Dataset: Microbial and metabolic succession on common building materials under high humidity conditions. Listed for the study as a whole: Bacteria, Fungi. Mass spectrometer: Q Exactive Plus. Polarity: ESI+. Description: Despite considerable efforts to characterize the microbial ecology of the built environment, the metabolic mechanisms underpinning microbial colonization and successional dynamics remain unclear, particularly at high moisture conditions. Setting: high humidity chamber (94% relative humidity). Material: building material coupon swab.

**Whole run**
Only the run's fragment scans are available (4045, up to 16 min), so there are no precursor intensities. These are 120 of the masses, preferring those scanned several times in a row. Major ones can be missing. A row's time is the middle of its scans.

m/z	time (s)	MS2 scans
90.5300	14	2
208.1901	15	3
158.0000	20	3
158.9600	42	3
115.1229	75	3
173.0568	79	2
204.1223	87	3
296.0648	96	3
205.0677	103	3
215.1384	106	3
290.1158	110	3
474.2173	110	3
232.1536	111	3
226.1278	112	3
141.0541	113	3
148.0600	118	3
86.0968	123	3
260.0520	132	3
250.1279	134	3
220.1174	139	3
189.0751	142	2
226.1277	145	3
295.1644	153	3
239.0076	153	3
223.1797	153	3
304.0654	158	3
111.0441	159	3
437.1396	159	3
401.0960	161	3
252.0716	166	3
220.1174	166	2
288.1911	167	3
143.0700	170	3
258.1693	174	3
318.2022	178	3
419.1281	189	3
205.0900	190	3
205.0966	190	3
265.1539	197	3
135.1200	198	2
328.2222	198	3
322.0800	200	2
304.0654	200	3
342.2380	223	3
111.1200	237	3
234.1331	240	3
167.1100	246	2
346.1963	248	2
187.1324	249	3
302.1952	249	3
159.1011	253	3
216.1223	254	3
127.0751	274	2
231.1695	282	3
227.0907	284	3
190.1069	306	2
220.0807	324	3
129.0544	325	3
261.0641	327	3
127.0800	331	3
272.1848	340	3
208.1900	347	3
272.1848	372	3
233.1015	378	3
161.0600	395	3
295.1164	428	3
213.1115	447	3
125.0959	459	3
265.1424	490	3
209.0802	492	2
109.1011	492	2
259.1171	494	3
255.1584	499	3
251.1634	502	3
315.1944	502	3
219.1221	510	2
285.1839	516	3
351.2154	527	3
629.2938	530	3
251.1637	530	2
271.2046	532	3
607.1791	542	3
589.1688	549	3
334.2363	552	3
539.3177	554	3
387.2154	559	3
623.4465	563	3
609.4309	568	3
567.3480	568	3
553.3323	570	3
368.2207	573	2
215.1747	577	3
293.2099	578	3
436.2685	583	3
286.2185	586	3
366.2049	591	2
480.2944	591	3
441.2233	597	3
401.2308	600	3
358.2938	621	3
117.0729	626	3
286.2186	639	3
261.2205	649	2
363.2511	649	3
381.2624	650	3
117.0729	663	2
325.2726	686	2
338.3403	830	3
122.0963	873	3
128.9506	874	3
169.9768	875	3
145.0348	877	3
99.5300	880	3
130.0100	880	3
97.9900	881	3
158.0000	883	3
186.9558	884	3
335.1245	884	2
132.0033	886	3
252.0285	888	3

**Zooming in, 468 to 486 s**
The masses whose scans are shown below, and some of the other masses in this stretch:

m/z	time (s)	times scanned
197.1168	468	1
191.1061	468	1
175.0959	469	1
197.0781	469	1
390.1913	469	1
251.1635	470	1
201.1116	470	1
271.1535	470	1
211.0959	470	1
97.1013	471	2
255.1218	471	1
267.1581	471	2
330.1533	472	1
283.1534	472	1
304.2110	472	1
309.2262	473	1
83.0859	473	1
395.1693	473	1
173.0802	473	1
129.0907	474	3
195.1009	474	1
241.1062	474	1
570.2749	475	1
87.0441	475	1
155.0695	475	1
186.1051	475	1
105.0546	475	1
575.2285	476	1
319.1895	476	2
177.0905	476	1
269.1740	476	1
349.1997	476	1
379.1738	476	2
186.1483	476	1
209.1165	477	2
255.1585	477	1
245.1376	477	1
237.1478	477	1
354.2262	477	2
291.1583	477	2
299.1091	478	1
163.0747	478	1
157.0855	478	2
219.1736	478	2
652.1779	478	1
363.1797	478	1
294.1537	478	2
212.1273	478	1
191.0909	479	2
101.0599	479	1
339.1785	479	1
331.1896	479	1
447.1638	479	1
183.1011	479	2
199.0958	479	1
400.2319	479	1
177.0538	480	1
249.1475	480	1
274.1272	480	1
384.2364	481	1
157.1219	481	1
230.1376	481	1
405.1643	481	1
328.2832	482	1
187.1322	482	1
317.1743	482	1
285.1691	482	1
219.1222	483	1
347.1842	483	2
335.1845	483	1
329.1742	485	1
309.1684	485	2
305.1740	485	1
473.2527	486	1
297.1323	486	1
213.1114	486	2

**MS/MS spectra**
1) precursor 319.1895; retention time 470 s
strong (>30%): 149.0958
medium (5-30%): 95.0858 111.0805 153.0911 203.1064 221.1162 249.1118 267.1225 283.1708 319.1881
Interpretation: Ion formula C19H27O4+; adduct and structure open. (p = 0.99).
Assigned peaks:
95.0858 C7H11+
111.0805 C7H11O+
149.0958 C10H13O+ loss of C9H14O3
153.0911 C9H13O2+ loss of C10H14O2
203.1064 C13H15O2+ loss of C6H12O2
221.1162 C13H17O3+ loss of C6H10O
249.1118 C14H17O4+ loss of C5H10
283.1708 C19H23O2+ loss of 2 H2O
319.1881 C19H27O4+ (precursor)

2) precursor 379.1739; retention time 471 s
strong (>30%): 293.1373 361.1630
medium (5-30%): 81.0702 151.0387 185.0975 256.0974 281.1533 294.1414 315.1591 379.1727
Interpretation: C20H27O7+; most likely C20H26O7 as [M+H]+. No structure assigned. (p = 0.91).
Assigned peaks:
81.0702 C6H9+
151.0387 C8H7O3+
281.1533 C19H21O2+
293.1373 C16H21O5+ loss of C4H6O2
315.1591 C19H23O4+ loss of CH2O2 + H2O
361.1630 C20H25O6+ loss of H2O
379.1727 C20H27O7+ (precursor)

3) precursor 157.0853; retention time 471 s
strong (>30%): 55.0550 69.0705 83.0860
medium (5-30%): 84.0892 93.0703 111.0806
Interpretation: Ion formula C8H13O3+; adduct and structure open. (p = 1.00).
Assigned peaks:
55.0550 C4H7+ loss of C4H6O3
69.0705 C5H9+ loss of C3H4O3
83.0860 C6H11+ loss of C2H2O3
93.0703 C7H9+ loss of CH2O2 + H2O
111.0806 C7H11O+ loss of CH2O2

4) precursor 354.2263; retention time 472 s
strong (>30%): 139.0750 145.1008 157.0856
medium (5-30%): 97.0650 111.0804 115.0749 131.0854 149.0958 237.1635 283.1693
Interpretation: C19H32NO5+; most likely C19H28O5 as [M+NH4]+. No structure assigned. (p = 0.96).
Assigned peaks:
97.0650 C6H9O+
111.0804 C7H11O+
115.0749 C6H11O2+
131.0854 C10H11+
139.0750 C8H11O2+
145.1008 C11H13+
149.0958 C10H13O+
157.0856 C8H13O3+ loss of C11H19NO2
237.1635 C18H21+
283.1693 C19H23O2+

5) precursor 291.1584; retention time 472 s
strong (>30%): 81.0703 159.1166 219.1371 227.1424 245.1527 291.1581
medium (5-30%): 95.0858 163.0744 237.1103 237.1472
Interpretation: Ion formula C17H23O4+; adduct and structure open. (p = 0.99).
Assigned peaks:
81.0703 C6H9+
95.0858 C7H11+ loss of C10H12O4
159.1166 C12H15+ loss of C5H8O4
219.1371 C14H19O2+ loss of C3H4O2
227.1424 C16H19O+ loss of CH2O2 + H2O
245.1527 C16H21O2+ loss of CH2O2
291.1581 C17H23O4+ (precursor)

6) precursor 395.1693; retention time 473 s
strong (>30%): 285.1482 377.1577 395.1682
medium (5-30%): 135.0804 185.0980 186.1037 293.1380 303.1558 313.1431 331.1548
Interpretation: C20H27O8+; most likely C20H26O8 as [M+H]+. No structure assigned. (p = 0.73).
Assigned peaks:
135.0804 C9H11O+
285.1482 C18H21O3+ loss of C2H6O5
293.1380 C16H21O5+ loss of C4H6O3
313.1431 C19H21O4+
331.1548 C19H23O5+ loss of CH2O2 + H2O
395.1682 C20H27O8+ (precursor)

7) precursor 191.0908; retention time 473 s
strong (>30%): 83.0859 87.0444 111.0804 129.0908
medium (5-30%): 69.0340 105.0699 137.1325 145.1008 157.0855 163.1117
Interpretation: C8H15O5+; most likely C8H14O5 as [M+H]+. No structure assigned. (p = 0.92).
Assigned peaks:
69.0340 C4H5O+ loss of C4H10O4
83.0859 C6H11+ loss of C2H4O5
87.0444 C4H7O2+ loss of C4H8O3
111.0804 C7H11O+ loss of CH4O4
129.0908 C7H13O2+ loss of CH2O3

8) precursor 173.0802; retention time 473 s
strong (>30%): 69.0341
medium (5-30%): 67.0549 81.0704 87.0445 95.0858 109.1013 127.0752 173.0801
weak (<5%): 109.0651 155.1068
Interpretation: Ion formula C8H13O4+; adduct and structure open. (p = 0.99).
Assigned peaks:
67.0549 C5H7+ loss of C3H6O4
69.0341 C4H5O+ loss of C4H8O3
81.0704 C6H9+ loss of C2H4O4
87.0445 C4H7O2+ loss of C4H6O2
95.0858 C7H11+ loss of CH2O4
127.0752 C7H11O2+ loss of CH2O2
173.0801 C8H13O4+ (precursor)

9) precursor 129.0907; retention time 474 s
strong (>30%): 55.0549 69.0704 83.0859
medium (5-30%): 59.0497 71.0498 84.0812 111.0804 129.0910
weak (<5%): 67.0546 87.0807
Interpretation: Ion formula C7H13O2+; adduct and structure open. (p = 1.00).
Assigned peaks:
55.0549 C4H7+ loss of C3H6O2
59.0497 C3H7O+ loss of C4H6O
67.0546 C5H7+ loss of C2H6O2
69.0704 C5H9+ loss of C2H4O2
71.0498 C4H7O+ loss of C3H6O
83.0859 C6H11+ loss of CH2O2
87.0807 C5H11O+ loss of C2H2O
111.0804 C7H11O+ loss of H2O
129.0910 C7H13O2+ (precursor)

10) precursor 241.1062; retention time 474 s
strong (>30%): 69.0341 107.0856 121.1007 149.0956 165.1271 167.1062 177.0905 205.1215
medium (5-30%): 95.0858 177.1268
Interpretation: C12H17O5+; most likely C12H16O5 as [M+H]+. No structure assigned. (p = 0.93).
Assigned peaks:
69.0341 C4H5O+ loss of C8H12O4
95.0858 C7H11+ loss of C5H6O5
107.0856 C8H11+ loss of C4H6O5
121.1007 C9H13+ loss of C3H4O5
149.0956 C10H13O+ loss of C2H4O4
167.1062 C10H15O2+ loss of C2H2O3
177.0905 C11H13O2+ loss of CH2O2 + H2O

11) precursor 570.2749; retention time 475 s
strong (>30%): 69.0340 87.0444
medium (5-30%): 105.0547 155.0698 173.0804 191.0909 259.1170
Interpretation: Likely Triethyl citrate, CCOC(=O)CC(O)(CC(=O)OCC)C(=O)OCC (C12H20O7, [2M+NH4]+). This ion alone may not settle the call. (p = 0.79).
Assigned peaks:
69.0340 C4H5O+
87.0444 C4H7O2+
105.0547 C4H9O3+
155.0698 C8H11O3+
173.0804 C8H13O4+
191.0909 C8H15O5+
259.1170 C12H19O6+

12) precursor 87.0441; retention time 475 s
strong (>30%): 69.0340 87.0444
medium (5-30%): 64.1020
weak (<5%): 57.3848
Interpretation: Ion formula C4H7O2+; adduct and structure open. May be an in-source fragment. (p = 0.96).
Assigned peaks:
69.0340 C4H5O+ loss of H2O
87.0444 C4H7O2+ (precursor)

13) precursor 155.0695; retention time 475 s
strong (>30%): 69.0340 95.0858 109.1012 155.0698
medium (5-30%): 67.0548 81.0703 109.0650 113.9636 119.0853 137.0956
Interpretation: C8H11O3+; most likely C8H10O3 as [M+H]+. No structure assigned. (p = 0.72).
Assigned peaks:
67.0548 C5H7+ loss of C3H4O3
69.0340 C4H5O+ loss of C4H6O2
81.0703 C6H9+ loss of C2H2O3
109.0650 C7H9O+ loss of CH2O2
155.0698 C8H11O3+ (precursor)

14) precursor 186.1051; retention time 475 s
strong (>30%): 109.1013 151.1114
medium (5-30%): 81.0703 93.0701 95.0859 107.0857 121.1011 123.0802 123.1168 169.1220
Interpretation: Tentative composition C8H16N3S+. This scan alone may not settle the call. (p = 0.75).
Assigned peaks:
81.0703 C6H9+ loss of C2H7N3S
93.0701 C7H9+ loss of CH7N3S
95.0859 C7H11+ loss of CH5N3S
151.1114 C8H13N3+•

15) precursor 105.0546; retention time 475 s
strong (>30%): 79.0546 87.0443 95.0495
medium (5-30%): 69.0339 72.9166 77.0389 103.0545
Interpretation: Ion formula C4H9O3+; adduct and structure open. May be an in-source fragment.

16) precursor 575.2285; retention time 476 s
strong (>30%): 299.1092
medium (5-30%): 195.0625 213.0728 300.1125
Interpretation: Appears at about the same time as scan 11, and together they fit one molecule, C12H20O7, as [2M+NH4]+ there and [2M+Na]+ here. So this ion is probably C24H40NaO14+.
Assigned peaks:
195.0625 C8H12NaO4+
213.0728 C8H14NaO5+
299.1092 C12H20NaO7+

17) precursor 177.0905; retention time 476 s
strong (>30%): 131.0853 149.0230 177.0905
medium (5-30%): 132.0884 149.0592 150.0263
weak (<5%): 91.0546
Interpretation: Ion formula C11H13O2+; adduct and structure open. (p = 0.99).
Assigned peaks:
131.0853 C10H11+ loss of CH2O2
149.0592 C9H9O2+ loss of C2H4
177.0905 C11H13O2+ (precursor)

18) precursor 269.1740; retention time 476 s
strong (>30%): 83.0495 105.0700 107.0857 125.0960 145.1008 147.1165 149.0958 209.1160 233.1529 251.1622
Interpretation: Ion formula C15H25O4+; adduct and structure open. (p = 1.00).
Assigned peaks:
83.0495 C5H7O+ loss of C10H18O3
105.0700 C8H9+ loss of C7H16O4
107.0857 C8H11+ loss of C7H14O4
125.0960 C8H13O+ loss of C7H12O3
145.1008 C11H13+
147.1165 C11H15+ loss of C4H10O4
149.0958 C10H13O+ loss of C5H12O3
233.1529 C15H21O2+ loss of 2 H2O

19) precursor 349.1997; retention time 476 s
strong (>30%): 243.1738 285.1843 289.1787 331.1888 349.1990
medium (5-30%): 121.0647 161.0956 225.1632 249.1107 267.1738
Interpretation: C20H29O5+; most likely C20H28O5 as [M+H]+. No structure assigned. (p = 0.83).
Assigned peaks:
121.0647 C8H9O+
161.0956 C11H13O+ loss of C9H16O4
225.1632 C17H21+ loss of C3H8O5
243.1738 C17H23O+ loss of C3H6O4
267.1738 C19H23O+
285.1843 C19H25O2+ loss of CH2O2 + H2O
289.1787 C18H25O3+ loss of C2H4O2
349.1990 C20H29O5+ (precursor)

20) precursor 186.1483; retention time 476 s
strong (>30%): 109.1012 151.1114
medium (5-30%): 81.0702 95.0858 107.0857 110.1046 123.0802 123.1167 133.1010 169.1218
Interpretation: C10H20NO2+; most likely C10H16O2 as [M+NH4]+. No structure assigned. (p = 0.74).
Assigned peaks:
81.0702 C6H9+ loss of C4H11NO2
95.0858 C7H11+ loss of C3H9NO2
107.0857 C8H11+
109.1012 C8H13+ loss of C2H7NO2
123.0802 C8H11O+
123.1167 C9H15+ loss of CH5NO2
133.1010 C10H13+ loss of 2 H2O + NH3
151.1114 C10H15O+ loss of H2O + NH3
169.1218 C10H17O2+ loss of NH3
Chance of each structure for C10H16O2 [M+NH4]+:
UNII-X12NB2ST6R, CCC=CCCC1CCC(=O)O1: 0.32
none of these: 0.68

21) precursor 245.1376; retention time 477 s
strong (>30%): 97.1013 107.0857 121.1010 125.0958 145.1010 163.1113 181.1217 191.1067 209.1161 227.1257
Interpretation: Ion formula C12H21O5+; adduct and structure open. This scan alone may not settle the call. (p = 0.91).
Assigned peaks:
97.1013 C7H13+ loss of C5H8O5
107.0857 C8H11+ loss of C4H10O5
121.1010 C9H13+ loss of C3H8O5
125.0958 C8H13O+ loss of C4H8O4
145.1010 C11H13+
163.1113 C11H15O+
181.1217 C11H17O2+ loss of CH2O2 + H2O
191.1067 C12H15O2+ loss of 3 H2O
Chance of each structure for C12H20O5 [M+H]+:
O=C(O)CCCCCCCC(=O)OCC1CO1 (in silico): 0.07
none of these: 0.93

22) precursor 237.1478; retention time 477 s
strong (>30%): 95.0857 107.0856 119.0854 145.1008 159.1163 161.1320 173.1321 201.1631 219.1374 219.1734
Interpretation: Ion formula C14H21O3+; adduct and structure open. (p = 1.00).
Assigned peaks:
95.0857 C7H11+ loss of C7H10O3
107.0856 C8H11+ loss of C6H10O3
119.0854 C9H11+ loss of C5H10O3
145.1008 C11H13+ loss of C3H8O3
159.1163 C12H15+ loss of C2H6O3
161.1320 C12H17+ loss of C2H4O3
173.1321 C13H17+ loss of CH2O2 + H2O
219.1374 C14H19O2+ loss of H2O

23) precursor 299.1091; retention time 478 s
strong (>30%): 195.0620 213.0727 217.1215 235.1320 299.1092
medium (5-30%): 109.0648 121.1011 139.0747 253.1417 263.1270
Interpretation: Tentative composition C12H20NaO7+. (p = 0.70).
Assigned peaks:
109.0648 C7H9O+ loss of C5H11NaO6
121.1011 C9H13+ loss of C3H7NaO7
139.0747 C8H11O2+ loss of C4H9NaO5
195.0620 C8H12NaO4+ loss of C4H8O3
213.0727 C8H14NaO5+ loss of C4H6O2
299.1092 C12H20NaO7+ (precursor)

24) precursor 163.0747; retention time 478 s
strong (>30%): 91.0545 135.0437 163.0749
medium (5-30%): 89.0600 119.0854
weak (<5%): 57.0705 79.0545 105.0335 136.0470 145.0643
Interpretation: Ion formula C10H11O2+; adduct and structure open. (p = 1.00).
Assigned peaks:
79.0545 C6H7+ loss of C4H4O2
91.0545 C7H7+ loss of C3H4O2
105.0335 C7H5O+ loss of C3H6O
119.0854 C9H11+ loss of CO2
135.0437 C8H7O2+ loss of C2H4
145.0643 C10H9O+ loss of H2O
163.0749 C10H11O2+ (precursor)

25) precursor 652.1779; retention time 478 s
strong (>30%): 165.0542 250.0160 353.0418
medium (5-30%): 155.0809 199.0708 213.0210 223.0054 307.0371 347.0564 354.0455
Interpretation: Tentative composition C28H34N3O13S+. (p = 0.61).
Assigned peaks:
155.0809 C7H11N2O2+
165.0542 C9H9O3+
199.0708 C8H11N2O4+
307.0371 C13H11N2O5S+

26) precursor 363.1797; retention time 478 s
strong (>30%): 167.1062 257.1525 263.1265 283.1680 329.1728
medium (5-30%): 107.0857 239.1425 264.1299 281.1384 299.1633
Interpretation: C20H27O6+; most likely C20H26O6 as [M+H]+. No structure assigned. (p = 0.84).
Assigned peaks:
107.0857 C8H11+
167.1062 C10H15O2+ loss of C10H12O4
239.1425 C17H19O+ loss of C3H8O5
257.1525 C17H21O2+ loss of C3H6O4
281.1384 C15H21O5+ loss of C5H6O
283.1680 C19H23O2+ loss of CH4O4
299.1633 C19H23O3+ loss of CH2O2 + H2O

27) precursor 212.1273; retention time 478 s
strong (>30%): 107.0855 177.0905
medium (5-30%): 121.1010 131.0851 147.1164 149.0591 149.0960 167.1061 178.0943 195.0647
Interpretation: C11H18NO3+; most likely C11H14O3 as [M+NH4]+. No structure assigned. (p = 0.98).
Assigned peaks:
107.0855 C8H11+ loss of C3H7NO3
121.1010 C9H13+ loss of C2H5NO3
131.0851 C10H11+
149.0591 C9H9O2+
149.0960 C10H13O+ loss of CH5NO2
167.1061 C10H15O2+ loss of CH3NO
177.0905 C11H13O2+ loss of H2O + NH3

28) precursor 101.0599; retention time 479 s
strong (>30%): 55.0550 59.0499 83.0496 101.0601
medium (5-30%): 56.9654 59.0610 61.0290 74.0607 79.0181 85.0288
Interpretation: Ion formula C5H9O2+; adduct and structure open. (p = 1.00).
Assigned peaks:
55.0550 C4H7+ loss of CH2O2
59.0499 C3H7O+ loss of C2H2O
61.0290 C2H5O2+ loss of C3H4
83.0496 C5H7O+ loss of H2O
85.0288 C4H5O2+ loss of CH4
101.0601 C5H9O2+ (precursor)

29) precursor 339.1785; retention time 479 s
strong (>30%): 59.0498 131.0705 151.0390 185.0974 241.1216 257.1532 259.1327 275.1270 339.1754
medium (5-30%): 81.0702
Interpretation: Tentative composition C18H27O6+. (p = 0.59).
Assigned peaks:
59.0498 C3H7O+
81.0702 C6H9+
131.0705 C6H11O3+
151.0390 C8H7O3+ loss of C10H20O3
241.1216 C16H17O2+
257.1532 C17H21O2+
259.1327 C16H19O3+
275.1270 C16H19O4+

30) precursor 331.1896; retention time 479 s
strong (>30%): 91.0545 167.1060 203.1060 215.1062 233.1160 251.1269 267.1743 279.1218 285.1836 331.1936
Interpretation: Ion formula C20H27O4+; adduct and structure open. (p = 1.00).
Assigned peaks:
91.0545 C7H7+
167.1060 C10H15O2+ loss of C10H12O2
203.1060 C13H15O2+ loss of C7H12O2
215.1062 C14H15O2+ loss of C6H12O2
251.1269 C14H19O4+ loss of C6H8
267.1743 C19H23O+ loss of CH2O2 + H2O
331.1936 C20H27O4+ (precursor)

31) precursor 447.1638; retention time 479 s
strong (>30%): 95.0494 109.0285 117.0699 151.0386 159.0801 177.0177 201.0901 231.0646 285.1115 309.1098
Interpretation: C23H27O9+; most likely C23H26O9 as [M+H]+. No structure assigned. (p = 0.82).
Assigned peaks:
95.0494 C6H7O+
109.0285 C6H5O2+
117.0699 C9H9+
151.0386 C8H7O3+
159.0801 C11H11O+
177.0177 C9H5O4+
201.0901 C13H13O2+
231.0646 C13H11O4+
285.1115 C17H17O4+ loss of C6H10O5

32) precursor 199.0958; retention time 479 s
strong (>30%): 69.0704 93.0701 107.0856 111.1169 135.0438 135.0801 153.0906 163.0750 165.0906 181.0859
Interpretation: C10H15O4+; most likely C10H14O4 as [M+H]+. No structure assigned. (p = 0.91).
Assigned peaks:
69.0704 C5H9+ loss of C5H6O4
93.0701 C7H9+ loss of C3H6O4
107.0856 C8H11+ loss of C2H4O4
111.1169 C8H15+ loss of C2O4
135.0438 C8H7O2+
135.0801 C9H11O+ loss of CH2O2 + H2O
153.0906 C9H13O2+ loss of CH2O2
163.0750 C10H11O2+ loss of 2 H2O
181.0859 C10H13O3+ loss of H2O

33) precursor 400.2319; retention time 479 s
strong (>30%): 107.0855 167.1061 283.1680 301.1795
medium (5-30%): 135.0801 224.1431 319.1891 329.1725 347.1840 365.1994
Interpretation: C20H34NO7+; most likely C20H30O7 as [M+NH4]+. No structure assigned. (p = 0.97).
Assigned peaks:
107.0855 C8H11+
135.0801 C9H11O+
167.1061 C10H15O2+
283.1680 C19H23O2+
301.1795 C19H25O3+
319.1891 C19H27O4+
347.1840 C20H27O5+ loss of 2 H2O + NH3

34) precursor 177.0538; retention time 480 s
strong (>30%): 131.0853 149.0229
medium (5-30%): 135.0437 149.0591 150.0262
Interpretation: [M+H-H2O]+ of C10H10O4; best candidate, uncertain: Monoethyl phthalate, CCOC(=O)c1ccccc1C(=O)O. (p = 0.61).
Assigned peaks:
135.0437 C8H7O2+ loss of C2H2O
149.0229 C8H5O3+ loss of C2H4
149.0591 C9H9O2+ loss of CO
Chance of each structure for C10H10O4 [M+H-H2O]+:
Monoethyl phthalate, CCOC(=O)c1ccccc1C(=O)O: 0.61
none of these: 0.39

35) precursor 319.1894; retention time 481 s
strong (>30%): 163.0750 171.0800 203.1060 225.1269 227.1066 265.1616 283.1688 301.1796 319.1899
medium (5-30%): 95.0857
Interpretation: Elutes with scan 4, and the two masses fit one molecule, C19H28O5, as [M+NH4]+ there and [M+H-H2O]+ here. The ion is then C19H27O4+.
Assigned peaks:
95.0857 C7H11+
163.0750 C10H11O2+ loss of C9H16O2
171.0800 C12H11O+ loss of C7H16O3
203.1060 C13H15O2+ loss of C6H12O2
225.1269 C16H17O+
283.1688 C19H23O2+ loss of 2 H2O
301.1796 C19H25O3+ loss of H2O
319.1899 C19H27O4+ (precursor)

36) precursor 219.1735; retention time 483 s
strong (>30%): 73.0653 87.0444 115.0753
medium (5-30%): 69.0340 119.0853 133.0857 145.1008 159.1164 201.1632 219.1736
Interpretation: Ion formula C15H23O+; adduct and structure open. (p = 1.00).
Assigned peaks:
69.0340 C4H5O+ loss of C11H18
73.0653 C4H9O+ loss of C11H14
119.0853 C9H11+ loss of C6H12O
145.1008 C11H13+ loss of C4H10O
159.1164 C12H15+ loss of C3H8O
201.1632 C15H21+ loss of H2O
219.1736 C15H23O+ (precursor)

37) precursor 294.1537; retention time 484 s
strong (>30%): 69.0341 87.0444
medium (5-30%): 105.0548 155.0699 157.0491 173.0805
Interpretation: Ion formula C12H24NO7+; adduct and structure open. (p = 0.99).
Assigned peaks:
69.0341 C4H5O+
87.0444 C4H7O2+
105.0548 C4H9O3+ loss of C8H15NO4
155.0699 C8H11O3+
157.0491 C7H9O4+
173.0805 C8H13O4+ loss of C4H11NO3

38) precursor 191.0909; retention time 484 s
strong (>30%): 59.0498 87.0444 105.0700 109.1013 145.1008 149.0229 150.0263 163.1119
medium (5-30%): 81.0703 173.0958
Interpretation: C8H15O5+; most likely C8H14O5 as [M+H]+. No structure assigned.

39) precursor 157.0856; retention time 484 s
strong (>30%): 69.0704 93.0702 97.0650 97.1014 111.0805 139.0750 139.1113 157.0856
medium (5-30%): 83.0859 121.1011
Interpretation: Ion formula C8H13O3+; adduct and structure open. (p = 0.99).
Assigned peaks:
69.0704 C5H9+ loss of C3H4O3
83.0859 C6H11+ loss of C2H2O3
93.0702 C7H9+ loss of CH2O2 + H2O
97.0650 C6H9O+ loss of C2H4O2
111.0805 C7H11O+ loss of CH2O2
139.0750 C8H11O2+ loss of H2O
157.0856 C8H13O3+ (precursor)

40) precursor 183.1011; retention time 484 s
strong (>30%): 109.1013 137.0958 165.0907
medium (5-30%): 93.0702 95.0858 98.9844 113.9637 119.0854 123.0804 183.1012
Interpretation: C10H15O3+; most likely C10H14O3 as [M+H]+. No structure assigned. (p = 0.93).
Assigned peaks:
93.0702 C7H9+ loss of C3H6O3
95.0858 C7H11+ loss of C3H4O3
109.1013 C8H13+ loss of C2H2O3
119.0854 C9H11+ loss of CH2O2 + H2O
123.0804 C8H11O+ loss of C2H4O2
137.0958 C9H13O+ loss of CH2O2
165.0907 C10H13O2+ loss of H2O
183.1012 C10H15O3+ (precursor)

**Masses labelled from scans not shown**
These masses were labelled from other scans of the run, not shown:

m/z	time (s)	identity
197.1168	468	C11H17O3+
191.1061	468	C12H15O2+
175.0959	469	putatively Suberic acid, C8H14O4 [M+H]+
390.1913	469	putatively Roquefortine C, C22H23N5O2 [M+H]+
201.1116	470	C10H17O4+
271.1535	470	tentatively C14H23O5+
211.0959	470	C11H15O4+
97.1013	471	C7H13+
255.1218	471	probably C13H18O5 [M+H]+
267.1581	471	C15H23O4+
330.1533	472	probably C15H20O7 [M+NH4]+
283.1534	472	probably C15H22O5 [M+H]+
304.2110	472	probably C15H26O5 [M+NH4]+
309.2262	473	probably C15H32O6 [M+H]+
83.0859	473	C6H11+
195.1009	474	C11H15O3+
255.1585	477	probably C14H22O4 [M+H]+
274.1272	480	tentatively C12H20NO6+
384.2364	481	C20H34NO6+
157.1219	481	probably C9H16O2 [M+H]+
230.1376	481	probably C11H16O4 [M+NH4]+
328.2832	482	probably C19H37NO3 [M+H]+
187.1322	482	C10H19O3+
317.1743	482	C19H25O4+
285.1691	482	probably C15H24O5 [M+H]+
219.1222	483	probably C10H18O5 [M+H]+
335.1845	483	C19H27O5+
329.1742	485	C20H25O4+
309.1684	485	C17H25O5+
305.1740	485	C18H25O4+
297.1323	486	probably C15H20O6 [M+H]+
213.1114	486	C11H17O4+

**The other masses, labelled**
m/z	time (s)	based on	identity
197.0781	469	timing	probably [M+Na]+ of the molecule that gives 175.0959 (putatively Suberic acid)
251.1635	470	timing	probably [M+H-2H2O]+ of the molecule that gives 304.2110 (C15H26O5)
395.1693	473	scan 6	probably C20H26O8 [M+H]+
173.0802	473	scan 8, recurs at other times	C8H13O4+ (perhaps background, or a peak's tail)
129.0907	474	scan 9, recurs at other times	C7H13O2+ (perhaps background, or a peak's tail)
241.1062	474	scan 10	probably C12H16O5 [M+H]+
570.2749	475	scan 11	likely Triethyl citrate, C12H20O7 [2M+NH4]+, usually a lab contaminant
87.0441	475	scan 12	probably C4H7O2+
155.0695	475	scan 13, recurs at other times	probably C8H10O3 [M+H]+ (perhaps background, or a peak's tail)
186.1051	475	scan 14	tentatively C8H16N3S+
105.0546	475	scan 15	probably C4H9O3+
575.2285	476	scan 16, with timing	probably [2M+Na]+ of the molecule that gives 570.2749 (likely Triethyl citrate), usually a lab contaminant
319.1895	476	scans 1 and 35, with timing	probably [M+H-H2O]+ of the molecule that gives 354.2262 (C19H28O5)
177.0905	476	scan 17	C11H13O2+
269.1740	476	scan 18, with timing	probably [M+H-H2O]+ of the molecule that gives 304.2110 (C15H26O5)
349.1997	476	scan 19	probably C20H28O5 [M+H]+
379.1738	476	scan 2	probably C20H26O7 [M+H]+
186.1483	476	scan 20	probably C10H16O2 [M+NH4]+
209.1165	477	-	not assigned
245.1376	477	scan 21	probably C12H21O5+
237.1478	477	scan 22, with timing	probably [M+H-H2O]+ of the molecule that gives 255.1585 (C14H22O4)
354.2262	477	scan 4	probably C19H28O5 [M+NH4]+
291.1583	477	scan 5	C17H23O4+
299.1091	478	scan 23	tentatively C12H20NaO7+
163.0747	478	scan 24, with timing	probably [M+H-2H2O]+ of the molecule that gives 199.0958 (C10H14O4)
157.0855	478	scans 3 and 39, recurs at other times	C8H13O3+ (perhaps background, or a peak's tail)
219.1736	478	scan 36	C15H23O+
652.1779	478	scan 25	tentatively C28H34N3O13S+
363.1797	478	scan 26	probably C20H26O6 [M+H]+
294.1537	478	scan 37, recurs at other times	C12H24NO7+ (perhaps background, or a peak's tail)
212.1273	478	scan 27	probably C11H14O3 [M+NH4]+
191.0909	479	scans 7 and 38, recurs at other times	probably C8H14O5 [M+H]+ (perhaps background, or a peak's tail)
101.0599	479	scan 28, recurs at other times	C5H9O2+ (perhaps background, or a peak's tail)
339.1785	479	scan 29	tentatively C18H27O6+
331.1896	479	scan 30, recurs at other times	C20H27O4+ (perhaps background, or a peak's tail)
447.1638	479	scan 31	probably C23H26O9 [M+H]+
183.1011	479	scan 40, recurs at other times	probably C10H14O3 [M+H]+ (perhaps background, or a peak's tail)
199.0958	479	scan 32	probably C10H14O4 [M+H]+
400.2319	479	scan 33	probably C20H30O7 [M+NH4]+
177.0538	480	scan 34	tentatively Monoethyl phthalate, C10H10O4 [M+H-H2O]+, usually a lab contaminant
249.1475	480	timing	probably [M+H-2H2O]+ of the molecule that gives 285.1691 (C15H24O5)
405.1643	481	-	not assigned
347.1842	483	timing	probably [M+H-2H2O]+ of the molecule that gives 400.2319 (C20H30O7)
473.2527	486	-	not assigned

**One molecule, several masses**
- At 469 s, 2 masses probably come from one molecule, putatively Suberic acid (C8H14O4): 175.0959 [M+H]+ and 197.0781 [M+Na]+.
- At 472 s, 3 masses probably come from one molecule, C15H26O5: 304.2110 [M+NH4]+, 269.1740 [M+H-H2O]+ and 251.1635 [M+H-2H2O]+.
- At 475 s, 2 masses probably come from one molecule, likely Triethyl citrate (C12H20O7), usually a lab contaminant: 570.2749 [2M+NH4]+ and 575.2285 [2M+Na]+.
- At 477 s, 2 masses probably come from one molecule, C14H22O4: 255.1585 [M+H]+ and 237.1478 [M+H-H2O]+.
- At 477 s, 2 masses probably come from one molecule, C19H28O5: 354.2262 [M+NH4]+ and 319.1895 [M+H-H2O]+.
- At 479 s, 2 masses probably come from one molecule, C10H14O4: 199.0958 [M+H]+ and 163.0747 [M+H-2H2O]+.
- At 479 s, 2 masses probably come from one molecule, C20H30O7: 400.2319 [M+NH4]+ and 347.1842 [M+H-2H2O]+.
- At 482 s, 2 masses probably come from one molecule, C15H24O5: 285.1691 [M+H]+ and 249.1475 [M+H-2H2O]+.